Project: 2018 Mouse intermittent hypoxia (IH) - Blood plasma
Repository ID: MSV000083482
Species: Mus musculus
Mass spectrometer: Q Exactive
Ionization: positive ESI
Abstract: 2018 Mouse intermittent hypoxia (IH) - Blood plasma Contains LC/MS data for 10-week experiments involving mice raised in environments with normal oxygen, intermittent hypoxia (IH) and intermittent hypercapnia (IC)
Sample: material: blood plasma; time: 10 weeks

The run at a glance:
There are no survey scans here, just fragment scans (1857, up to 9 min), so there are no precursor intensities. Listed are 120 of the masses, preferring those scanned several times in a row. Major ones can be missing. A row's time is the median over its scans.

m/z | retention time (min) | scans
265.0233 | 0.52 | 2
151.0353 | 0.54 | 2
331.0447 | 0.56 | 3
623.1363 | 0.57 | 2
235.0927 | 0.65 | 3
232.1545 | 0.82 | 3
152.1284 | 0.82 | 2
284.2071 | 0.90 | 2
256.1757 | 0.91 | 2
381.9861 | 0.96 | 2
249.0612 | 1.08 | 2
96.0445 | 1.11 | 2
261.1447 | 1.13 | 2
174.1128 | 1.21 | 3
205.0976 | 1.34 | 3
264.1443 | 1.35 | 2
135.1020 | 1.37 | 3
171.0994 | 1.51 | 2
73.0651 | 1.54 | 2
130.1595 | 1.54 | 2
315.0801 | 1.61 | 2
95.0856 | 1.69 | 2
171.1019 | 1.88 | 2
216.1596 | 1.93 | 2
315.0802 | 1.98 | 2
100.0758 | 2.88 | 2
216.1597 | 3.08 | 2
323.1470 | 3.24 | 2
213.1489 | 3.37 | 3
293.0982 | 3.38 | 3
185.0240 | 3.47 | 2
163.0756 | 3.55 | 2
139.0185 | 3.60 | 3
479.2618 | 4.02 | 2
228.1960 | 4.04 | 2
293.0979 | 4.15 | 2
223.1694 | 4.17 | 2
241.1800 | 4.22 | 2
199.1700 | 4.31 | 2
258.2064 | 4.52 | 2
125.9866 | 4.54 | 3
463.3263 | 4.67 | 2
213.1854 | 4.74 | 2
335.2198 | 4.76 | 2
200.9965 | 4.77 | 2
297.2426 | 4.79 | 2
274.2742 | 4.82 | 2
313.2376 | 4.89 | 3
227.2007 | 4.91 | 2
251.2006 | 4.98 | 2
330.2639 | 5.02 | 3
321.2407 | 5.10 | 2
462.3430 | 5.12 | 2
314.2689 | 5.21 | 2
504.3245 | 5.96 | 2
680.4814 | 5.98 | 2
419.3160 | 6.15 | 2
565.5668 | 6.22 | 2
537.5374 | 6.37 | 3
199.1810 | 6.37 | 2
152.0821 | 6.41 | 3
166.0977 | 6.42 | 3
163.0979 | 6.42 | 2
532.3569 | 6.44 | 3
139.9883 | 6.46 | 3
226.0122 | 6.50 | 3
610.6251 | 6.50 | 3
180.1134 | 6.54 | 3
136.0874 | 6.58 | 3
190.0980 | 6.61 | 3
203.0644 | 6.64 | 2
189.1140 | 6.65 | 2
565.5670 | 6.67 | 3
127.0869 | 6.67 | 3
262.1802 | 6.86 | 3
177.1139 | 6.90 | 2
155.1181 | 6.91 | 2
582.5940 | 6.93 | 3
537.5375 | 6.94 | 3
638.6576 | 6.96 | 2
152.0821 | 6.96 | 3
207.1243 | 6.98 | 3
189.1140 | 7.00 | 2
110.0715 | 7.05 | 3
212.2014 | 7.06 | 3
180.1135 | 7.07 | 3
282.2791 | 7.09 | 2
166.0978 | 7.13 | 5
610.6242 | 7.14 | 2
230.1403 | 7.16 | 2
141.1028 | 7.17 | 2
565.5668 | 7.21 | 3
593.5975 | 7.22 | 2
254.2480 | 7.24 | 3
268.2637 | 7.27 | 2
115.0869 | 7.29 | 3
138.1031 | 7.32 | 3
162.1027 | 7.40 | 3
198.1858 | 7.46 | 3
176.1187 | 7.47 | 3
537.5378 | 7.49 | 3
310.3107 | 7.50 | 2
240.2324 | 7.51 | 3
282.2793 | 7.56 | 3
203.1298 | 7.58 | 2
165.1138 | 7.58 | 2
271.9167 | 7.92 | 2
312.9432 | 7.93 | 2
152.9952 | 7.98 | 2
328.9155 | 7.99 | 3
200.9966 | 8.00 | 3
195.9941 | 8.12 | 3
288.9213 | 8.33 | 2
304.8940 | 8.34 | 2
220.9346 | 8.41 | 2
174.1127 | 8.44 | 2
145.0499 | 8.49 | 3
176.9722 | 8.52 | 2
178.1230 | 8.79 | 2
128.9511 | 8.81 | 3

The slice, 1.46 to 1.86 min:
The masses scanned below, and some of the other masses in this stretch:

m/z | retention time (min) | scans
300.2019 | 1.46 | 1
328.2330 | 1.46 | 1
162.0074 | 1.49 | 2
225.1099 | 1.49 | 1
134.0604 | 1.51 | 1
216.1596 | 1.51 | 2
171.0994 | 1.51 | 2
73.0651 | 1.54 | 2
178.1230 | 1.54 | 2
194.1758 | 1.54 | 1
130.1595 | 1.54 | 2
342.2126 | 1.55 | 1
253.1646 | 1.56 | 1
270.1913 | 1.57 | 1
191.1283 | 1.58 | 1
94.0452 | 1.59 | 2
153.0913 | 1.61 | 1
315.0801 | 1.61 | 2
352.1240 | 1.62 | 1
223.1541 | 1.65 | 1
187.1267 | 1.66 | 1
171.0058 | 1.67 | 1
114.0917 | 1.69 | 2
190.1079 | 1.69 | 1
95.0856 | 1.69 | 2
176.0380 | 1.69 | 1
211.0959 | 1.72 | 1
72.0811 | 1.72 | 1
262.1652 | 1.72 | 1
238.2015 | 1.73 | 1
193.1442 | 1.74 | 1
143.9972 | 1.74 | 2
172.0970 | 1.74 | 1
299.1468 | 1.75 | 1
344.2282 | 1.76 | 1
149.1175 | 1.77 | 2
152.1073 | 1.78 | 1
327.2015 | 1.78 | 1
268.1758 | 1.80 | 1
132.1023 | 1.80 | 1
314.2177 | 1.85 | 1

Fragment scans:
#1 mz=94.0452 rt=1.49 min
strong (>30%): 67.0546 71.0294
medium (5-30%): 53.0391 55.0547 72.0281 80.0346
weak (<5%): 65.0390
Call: Not annotated.

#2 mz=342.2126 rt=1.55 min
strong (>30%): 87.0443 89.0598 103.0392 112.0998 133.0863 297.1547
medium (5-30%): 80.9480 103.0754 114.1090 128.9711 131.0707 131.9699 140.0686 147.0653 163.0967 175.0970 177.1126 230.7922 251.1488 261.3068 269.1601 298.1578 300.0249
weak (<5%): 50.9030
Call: C14H32NO8+; most likely C14H28O8 as [M+NH4]+. No structure assigned. (p = 0.91).
Annotated peaks: 297.1547 C12H25O8+ (loss of C2H7N); 269.1601 C11H25O7+ (loss of C3H7NO); 251.1488 C11H23O6+ (loss of C3H9NO2); 177.1126 C8H17O4+; 175.0970 C8H15O4+; 163.0967 C7H15O4+; 147.0653 C6H11O4+; 133.0863 C6H13O3+; 131.0707 C6H11O3+; 103.0754 C5H11O2+; 103.0392 C4H7O3+; 89.0598 C4H9O2+; 87.0443 C4H7O2+
Possible structures for C14H28O8 [M+NH4]+ (probability): CCOC(=O)COCCOCCOCCOCCOCCO (18%); other (82%)

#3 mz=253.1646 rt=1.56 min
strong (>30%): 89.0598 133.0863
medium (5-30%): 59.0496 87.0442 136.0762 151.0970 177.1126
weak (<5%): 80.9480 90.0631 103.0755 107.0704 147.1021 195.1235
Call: Composition C11H25O6+; not identified further. (p = 1.00). Likely class: Organooxygen compounds.
Annotated peaks: 195.1235 C8H19O5+ (loss of C3H6O); 177.1126 C8H17O4+ (loss of C3H8O2); 151.0970 C6H15O4+; 133.0863 C6H13O3+; 107.0704 C4H11O3+; 103.0755 C5H11O2+; 89.0598 C4H9O2+; 87.0442 C4H7O2+; 59.0496 C3H7O+

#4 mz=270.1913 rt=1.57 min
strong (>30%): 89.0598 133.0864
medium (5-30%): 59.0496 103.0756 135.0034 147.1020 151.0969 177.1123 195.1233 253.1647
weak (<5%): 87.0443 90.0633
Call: C11H28NO6+; most likely C11H24O6 as [M+NH4]+. No structure assigned. (p = 0.99). Likely class: Organooxygen compounds.
Annotated peaks: 253.1647 C11H25O6+ (loss of NH3); 195.1233 C8H19O5+ (loss of C3H9NO); 177.1123 C8H17O4+; 151.0969 C6H15O4+; 147.1020 C7H15O3+; 133.0864 C6H13O3+; 103.0756 C5H11O2+; 89.0598 C4H9O2+; 87.0443 C4H7O2+; 59.0496 C3H7O+
Possible structures for C11H24O6 [M+NH4]+ (probability): CC(CO)OCCOCCOCCOCCO (in silico) (10%); CC(O)COCCOCCOCCOCCO (10%); 2,5,8,11,14-Pentaoxahexadecan-16-ol, COCCOCCOCCOCCOCCO (7%); other (73%)

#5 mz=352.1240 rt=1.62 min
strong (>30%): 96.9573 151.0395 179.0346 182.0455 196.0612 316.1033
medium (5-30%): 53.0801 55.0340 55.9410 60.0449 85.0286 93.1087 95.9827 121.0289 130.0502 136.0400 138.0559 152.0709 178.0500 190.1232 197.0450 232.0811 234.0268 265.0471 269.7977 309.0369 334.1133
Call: C13H22NO10+; most likely C13H21NO10 as [M+H]+. No structure assigned. (p = 0.95). Likely class: Organooxygen compounds.
Annotated peaks: 334.1133 C13H20NO9+ (loss of H2O); 316.1033 C13H18NO8+ (loss of 2 H2O); 232.0811 C9H14NO6+; 182.0455 C8H8NO4+; 179.0346 C9H7O4+; 178.0500 C9H8NO3+; 152.0709 C8H10NO2+; 151.0395 C8H7O3+; 138.0559 C7H8NO2+; 136.0400 C7H6NO2+; 130.0502 C5H8NO3+; 121.0289 C7H5O2+; 85.0286 C4H5O2+; 60.0449 C2H6NO+
Possible structures for C13H21NO10 [M+H]+ (probability): N-Acetyl-9-O-acetylneuraminic acid, CC(=O)NC1C(O)CC(O)(C(=O)O)OC1C(O)C(O)COC(C)=O (24%); 7-O-Acetyl-N-acetylneuraminic acid, CC(=O)NC1C(O)CC(O)(C(=O)O)OC1C(OC(C)=O)C(O)CO (8%); CC(=O)NC1C(OC(C)=O)CC(O)(C(=O)O)OC1C(O)C(O)CO (5%); CC(=O)NC1C(O)CC(O)(C(=O)OC(C)=O)OC1C(O)C(O)CO (4%); other (59%)

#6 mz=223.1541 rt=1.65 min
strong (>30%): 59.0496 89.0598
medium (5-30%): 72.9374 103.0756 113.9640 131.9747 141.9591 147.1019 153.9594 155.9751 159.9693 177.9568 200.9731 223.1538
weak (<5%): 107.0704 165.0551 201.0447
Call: C10H23O5+; most likely C10H22O5 as [M+H]+. No structure assigned. (p = 0.95). Likely class: Organooxygen compounds.
Annotated peaks: 223.1538 precursor; 147.1019 C7H15O3+ (loss of C3H8O2); 107.0704 C4H11O3+; 103.0756 C5H11O2+; 89.0598 C4H9O2+; 59.0496 C3H7O+

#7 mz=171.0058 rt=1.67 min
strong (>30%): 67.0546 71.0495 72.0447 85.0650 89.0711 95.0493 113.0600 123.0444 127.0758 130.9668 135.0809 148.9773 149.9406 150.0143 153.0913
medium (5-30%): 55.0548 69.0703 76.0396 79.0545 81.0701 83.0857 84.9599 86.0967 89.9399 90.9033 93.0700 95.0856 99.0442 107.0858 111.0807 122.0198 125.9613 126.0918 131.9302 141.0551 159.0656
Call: Low-mass fragments fit 76.0396 C2H6NO2+.

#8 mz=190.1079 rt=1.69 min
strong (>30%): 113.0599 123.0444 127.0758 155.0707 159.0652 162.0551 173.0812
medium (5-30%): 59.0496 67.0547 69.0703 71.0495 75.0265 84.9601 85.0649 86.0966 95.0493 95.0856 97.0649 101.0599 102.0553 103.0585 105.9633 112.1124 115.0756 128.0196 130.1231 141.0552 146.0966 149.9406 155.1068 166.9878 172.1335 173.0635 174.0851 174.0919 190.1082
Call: Tentative composition C8H16NO4+. (p = 0.76).
Annotated peaks: 190.1082 precursor; 173.0812 C8H13O4+ (loss of NH3); 159.0652 C7H11O4+ (loss of CH5N); 155.0707 C8H11O3+ (loss of H2O + NH3); 141.0552 C7H9O3+; 127.0758 C7H11O2+ (loss of CH5NO2); 123.0444 C7H7O2+; 115.0756 C6H11O2+ (loss of C2H5NO2); 113.0599 C6H9O2+ (loss of C2H7NO2); 101.0599 C5H9O2+ (loss of C3H7NO2); 97.0649 C6H9O+ (loss of C2H7NO3); 95.0856 C7H11+ (loss of CH5NO4); 95.0493 C6H7O+; 85.0649 C5H9O+; 71.0495 C4H7O+; 69.0703 C5H9+; 67.0547 C5H7+; 59.0496 C3H7O+

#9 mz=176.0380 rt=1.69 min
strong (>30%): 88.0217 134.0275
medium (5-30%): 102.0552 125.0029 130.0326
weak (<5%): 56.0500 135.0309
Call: [M+H]+ of C6H9NO3S, probably CC(=O)N1CSCC1C(=O)O. (p = 0.73). Likely class: Carboxylic acids and derivatives.
Annotated peaks: 134.0275 C4H8NO2S+ (loss of C2H2O); 130.0326 C5H8NOS+ (loss of CH2O2); 102.0552 C4H8NO2+ (loss of C2H2OS); 88.0217 C3H6NS+ (loss of C3H4O3); 56.0500 C3H6N+
Possible structures for C6H9NO3S [M+H]+ (probability): CC(=O)N1CSCC1C(=O)O (73%); other (27%)

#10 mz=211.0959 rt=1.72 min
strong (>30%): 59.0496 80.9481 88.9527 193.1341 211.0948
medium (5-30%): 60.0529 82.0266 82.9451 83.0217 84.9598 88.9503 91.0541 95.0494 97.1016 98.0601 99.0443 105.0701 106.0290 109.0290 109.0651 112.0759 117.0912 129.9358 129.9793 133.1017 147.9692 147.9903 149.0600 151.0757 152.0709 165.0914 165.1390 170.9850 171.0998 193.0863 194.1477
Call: Mass differences fit H2O to 193.0863, C2H4O2 to 151.0757. Low-mass fragments fit 152.0709 C8H10NO2+, 133.1017 C10H13+, 117.0912 C6H13O2+, 109.0651 C7H9O+, 109.0290 C6H5O2+, 105.0701 C8H9+, 99.0443 C5H7O2+, 97.1016 C7H13+, 95.0494 C6H7O+, 91.0541 C7H7+, 59.0496 C3H7O+.

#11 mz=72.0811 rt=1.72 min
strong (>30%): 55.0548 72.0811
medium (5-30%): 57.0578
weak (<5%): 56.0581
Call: Tentative composition C4H10N+. (p = 0.87).
Annotated peaks: 72.0811 precursor; 55.0548 C4H7+ (loss of NH3)

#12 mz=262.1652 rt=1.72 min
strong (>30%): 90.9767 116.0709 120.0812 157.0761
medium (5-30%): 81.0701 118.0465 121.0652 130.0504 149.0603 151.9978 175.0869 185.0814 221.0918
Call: Tentative composition C12H24NO5+. The call may need more than this one scan. (p = 0.76).
Annotated peaks: 185.0814 C9H13O4+; 149.0603 C9H9O2+; 130.0504 C5H8NO3+; 121.0652 C8H9O+; 120.0812 C8H10N+; 116.0709 C5H10NO2+; 81.0701 C6H9+

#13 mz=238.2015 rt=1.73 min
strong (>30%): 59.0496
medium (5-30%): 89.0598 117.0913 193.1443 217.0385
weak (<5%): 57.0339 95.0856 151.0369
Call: C11H28NO4+; most likely C11H24O4 as [M+NH4]+. No structure assigned. (p = 0.78). Likely class: Organooxygen compounds.
Annotated peaks: 193.1443 C9H21O4+ (loss of C2H7N); 117.0913 C6H13O2+; 89.0598 C4H9O2+; 59.0496 C3H7O+; 57.0339 C3H5O+

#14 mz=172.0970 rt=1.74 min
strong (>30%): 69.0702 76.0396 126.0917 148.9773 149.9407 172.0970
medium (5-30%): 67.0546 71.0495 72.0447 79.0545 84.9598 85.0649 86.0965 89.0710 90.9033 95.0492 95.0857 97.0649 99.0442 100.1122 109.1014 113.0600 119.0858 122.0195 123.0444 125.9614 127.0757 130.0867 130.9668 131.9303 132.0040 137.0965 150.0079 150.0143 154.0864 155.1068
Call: C8H14NO3+; most likely C8H13NO3 as [M+H]+. No structure assigned. (p = 0.82). Likely class: Carboxylic acids and derivatives.
Annotated peaks: 172.0970 precursor; 154.0864 C8H12NO2+ (loss of H2O); 130.0867 C6H12NO2+ (loss of C2H2O); 127.0757 C7H11O2+ (loss of CH3NO); 126.0917 C7H12NO+ (loss of CH2O2); 123.0444 C7H7O2+; 113.0600 C6H9O2+ (loss of C2H5NO); 100.1122 C6H14N+ (loss of C2O3); 99.0442 C5H7O2+ (loss of C3H7NO); 97.0649 C6H9O+ (loss of C2H5NO2); 95.0857 C7H11+ (loss of CH3NO3); 95.0492 C6H7O+ (loss of C2H7NO2); 86.0965 C5H12N+ (loss of C3H2O3); 85.0649 C5H9O+ (loss of C3H5NO2); 79.0545 C6H7+ (loss of C2H7NO3); 76.0396 C2H6NO2+ (loss of C6H8O); 72.0447 C3H6NO+; 71.0495 C4H7O+; 69.0702 C5H9+; 67.0546 C5H7+

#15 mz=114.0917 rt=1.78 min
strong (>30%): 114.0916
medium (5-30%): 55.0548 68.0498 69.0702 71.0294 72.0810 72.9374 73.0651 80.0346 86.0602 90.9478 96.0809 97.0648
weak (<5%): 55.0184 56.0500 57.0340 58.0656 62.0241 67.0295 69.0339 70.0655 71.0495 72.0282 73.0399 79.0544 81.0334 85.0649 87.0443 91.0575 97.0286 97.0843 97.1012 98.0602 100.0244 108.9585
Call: Composition C6H12NO+; not identified further. (p = 1.00).
Annotated peaks: 114.0916 precursor; 98.0602 C5H8NO+ (loss of CH4); 97.0648 C6H9O+ (loss of NH3); 96.0809 C6H10N+ (loss of H2O); 86.0602 C4H8NO+ (loss of C2H4); 79.0544 C6H7+ (loss of H2O + NH3); 73.0651 C4H9O+ (loss of C2H3N); 72.0810 C4H10N+ (loss of C2H2O); 70.0655 C4H8N+ (loss of C2H4O); 69.0702 C5H9+ (loss of CH3NO); 69.0339 C4H5O+ (loss of C2H7N); 68.0498 C4H6N+ (loss of C2H6O); 58.0656 C3H8N+ (loss of C3H4O); 55.0548 C4H7+ (loss of C2H5NO); 55.0184 C3H3O+ (loss of C3H9N)
Possible structures (probability): Caprolactam, OC1=NCCCCC1 as [M+H]+ (24%); Aminocaproic acid, NCCCCCC(=O)O as [M+H-H2O]+ (10%); other (66%)

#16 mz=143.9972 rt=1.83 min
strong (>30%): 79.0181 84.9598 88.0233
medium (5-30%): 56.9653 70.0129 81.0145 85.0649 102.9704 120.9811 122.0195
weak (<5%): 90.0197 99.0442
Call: Low-mass fragments fit 79.0181 C5H3O+.

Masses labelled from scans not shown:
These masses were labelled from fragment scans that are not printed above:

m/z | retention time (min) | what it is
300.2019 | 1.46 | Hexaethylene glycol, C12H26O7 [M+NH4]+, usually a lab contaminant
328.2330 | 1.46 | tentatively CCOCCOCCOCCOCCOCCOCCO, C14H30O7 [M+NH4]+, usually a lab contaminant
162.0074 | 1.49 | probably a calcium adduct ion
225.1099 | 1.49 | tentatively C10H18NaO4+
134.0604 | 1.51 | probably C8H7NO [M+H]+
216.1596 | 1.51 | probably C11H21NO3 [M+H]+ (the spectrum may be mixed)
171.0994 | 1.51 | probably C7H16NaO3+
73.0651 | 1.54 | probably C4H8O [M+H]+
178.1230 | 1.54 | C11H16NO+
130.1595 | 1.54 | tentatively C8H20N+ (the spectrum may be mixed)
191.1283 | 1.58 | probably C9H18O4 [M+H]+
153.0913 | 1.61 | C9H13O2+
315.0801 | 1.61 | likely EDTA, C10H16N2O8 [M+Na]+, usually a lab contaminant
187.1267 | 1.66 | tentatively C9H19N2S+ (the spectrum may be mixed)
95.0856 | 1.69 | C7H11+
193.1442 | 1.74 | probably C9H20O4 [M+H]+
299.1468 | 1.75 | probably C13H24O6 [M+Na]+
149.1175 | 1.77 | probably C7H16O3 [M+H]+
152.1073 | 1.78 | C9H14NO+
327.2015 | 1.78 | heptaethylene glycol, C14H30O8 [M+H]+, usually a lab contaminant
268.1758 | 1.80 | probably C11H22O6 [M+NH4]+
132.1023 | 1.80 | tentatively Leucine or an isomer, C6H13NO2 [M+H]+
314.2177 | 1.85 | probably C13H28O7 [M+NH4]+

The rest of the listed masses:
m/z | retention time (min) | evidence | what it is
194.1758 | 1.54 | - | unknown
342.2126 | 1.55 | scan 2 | probably C14H28O8 [M+NH4]+
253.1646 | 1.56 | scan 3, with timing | probably [M+H]+ of the molecule that gives 270.1913 (C11H24O6)
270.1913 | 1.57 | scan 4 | probably C11H24O6 [M+NH4]+
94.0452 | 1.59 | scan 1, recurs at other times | unknown (perhaps background, or a peak's tail)
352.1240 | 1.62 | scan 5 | probably C13H21NO10 [M+H]+
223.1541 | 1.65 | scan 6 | probably C10H22O5 [M+H]+
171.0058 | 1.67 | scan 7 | unknown
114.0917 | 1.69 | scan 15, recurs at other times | C6H12NO+ (perhaps background, or a peak's tail)
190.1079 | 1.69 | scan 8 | tentatively C8H16NO4+
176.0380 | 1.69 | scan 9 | likely CC(=O)N1CSCC1C(=O)O, C6H9NO3S [M+H]+
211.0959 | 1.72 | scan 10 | unknown
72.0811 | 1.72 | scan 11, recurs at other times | tentatively C4H10N+ (perhaps background, or a peak's tail)
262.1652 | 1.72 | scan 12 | tentatively C12H24NO5+
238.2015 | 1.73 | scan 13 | probably C11H24O4 [M+NH4]+
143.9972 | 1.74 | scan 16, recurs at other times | unknown (perhaps background, or a peak's tail)
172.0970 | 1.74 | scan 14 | probably C8H13NO3 [M+H]+
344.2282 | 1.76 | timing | probably [M+NH4]+ of the molecule that gives 327.2015 (heptaethylene glycol), usually a lab contaminant

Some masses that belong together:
- At 1.57 min, 2 masses probably come from one molecule, C11H24O6: 270.1913 [M+NH4]+ and 253.1646 [M+H]+.
- At 1.78 min, 2 masses probably come from one molecule, heptaethylene glycol (C14H30O8), usually a lab contaminant: 327.2015 [M+H]+ and 344.2282 [M+NH4]+.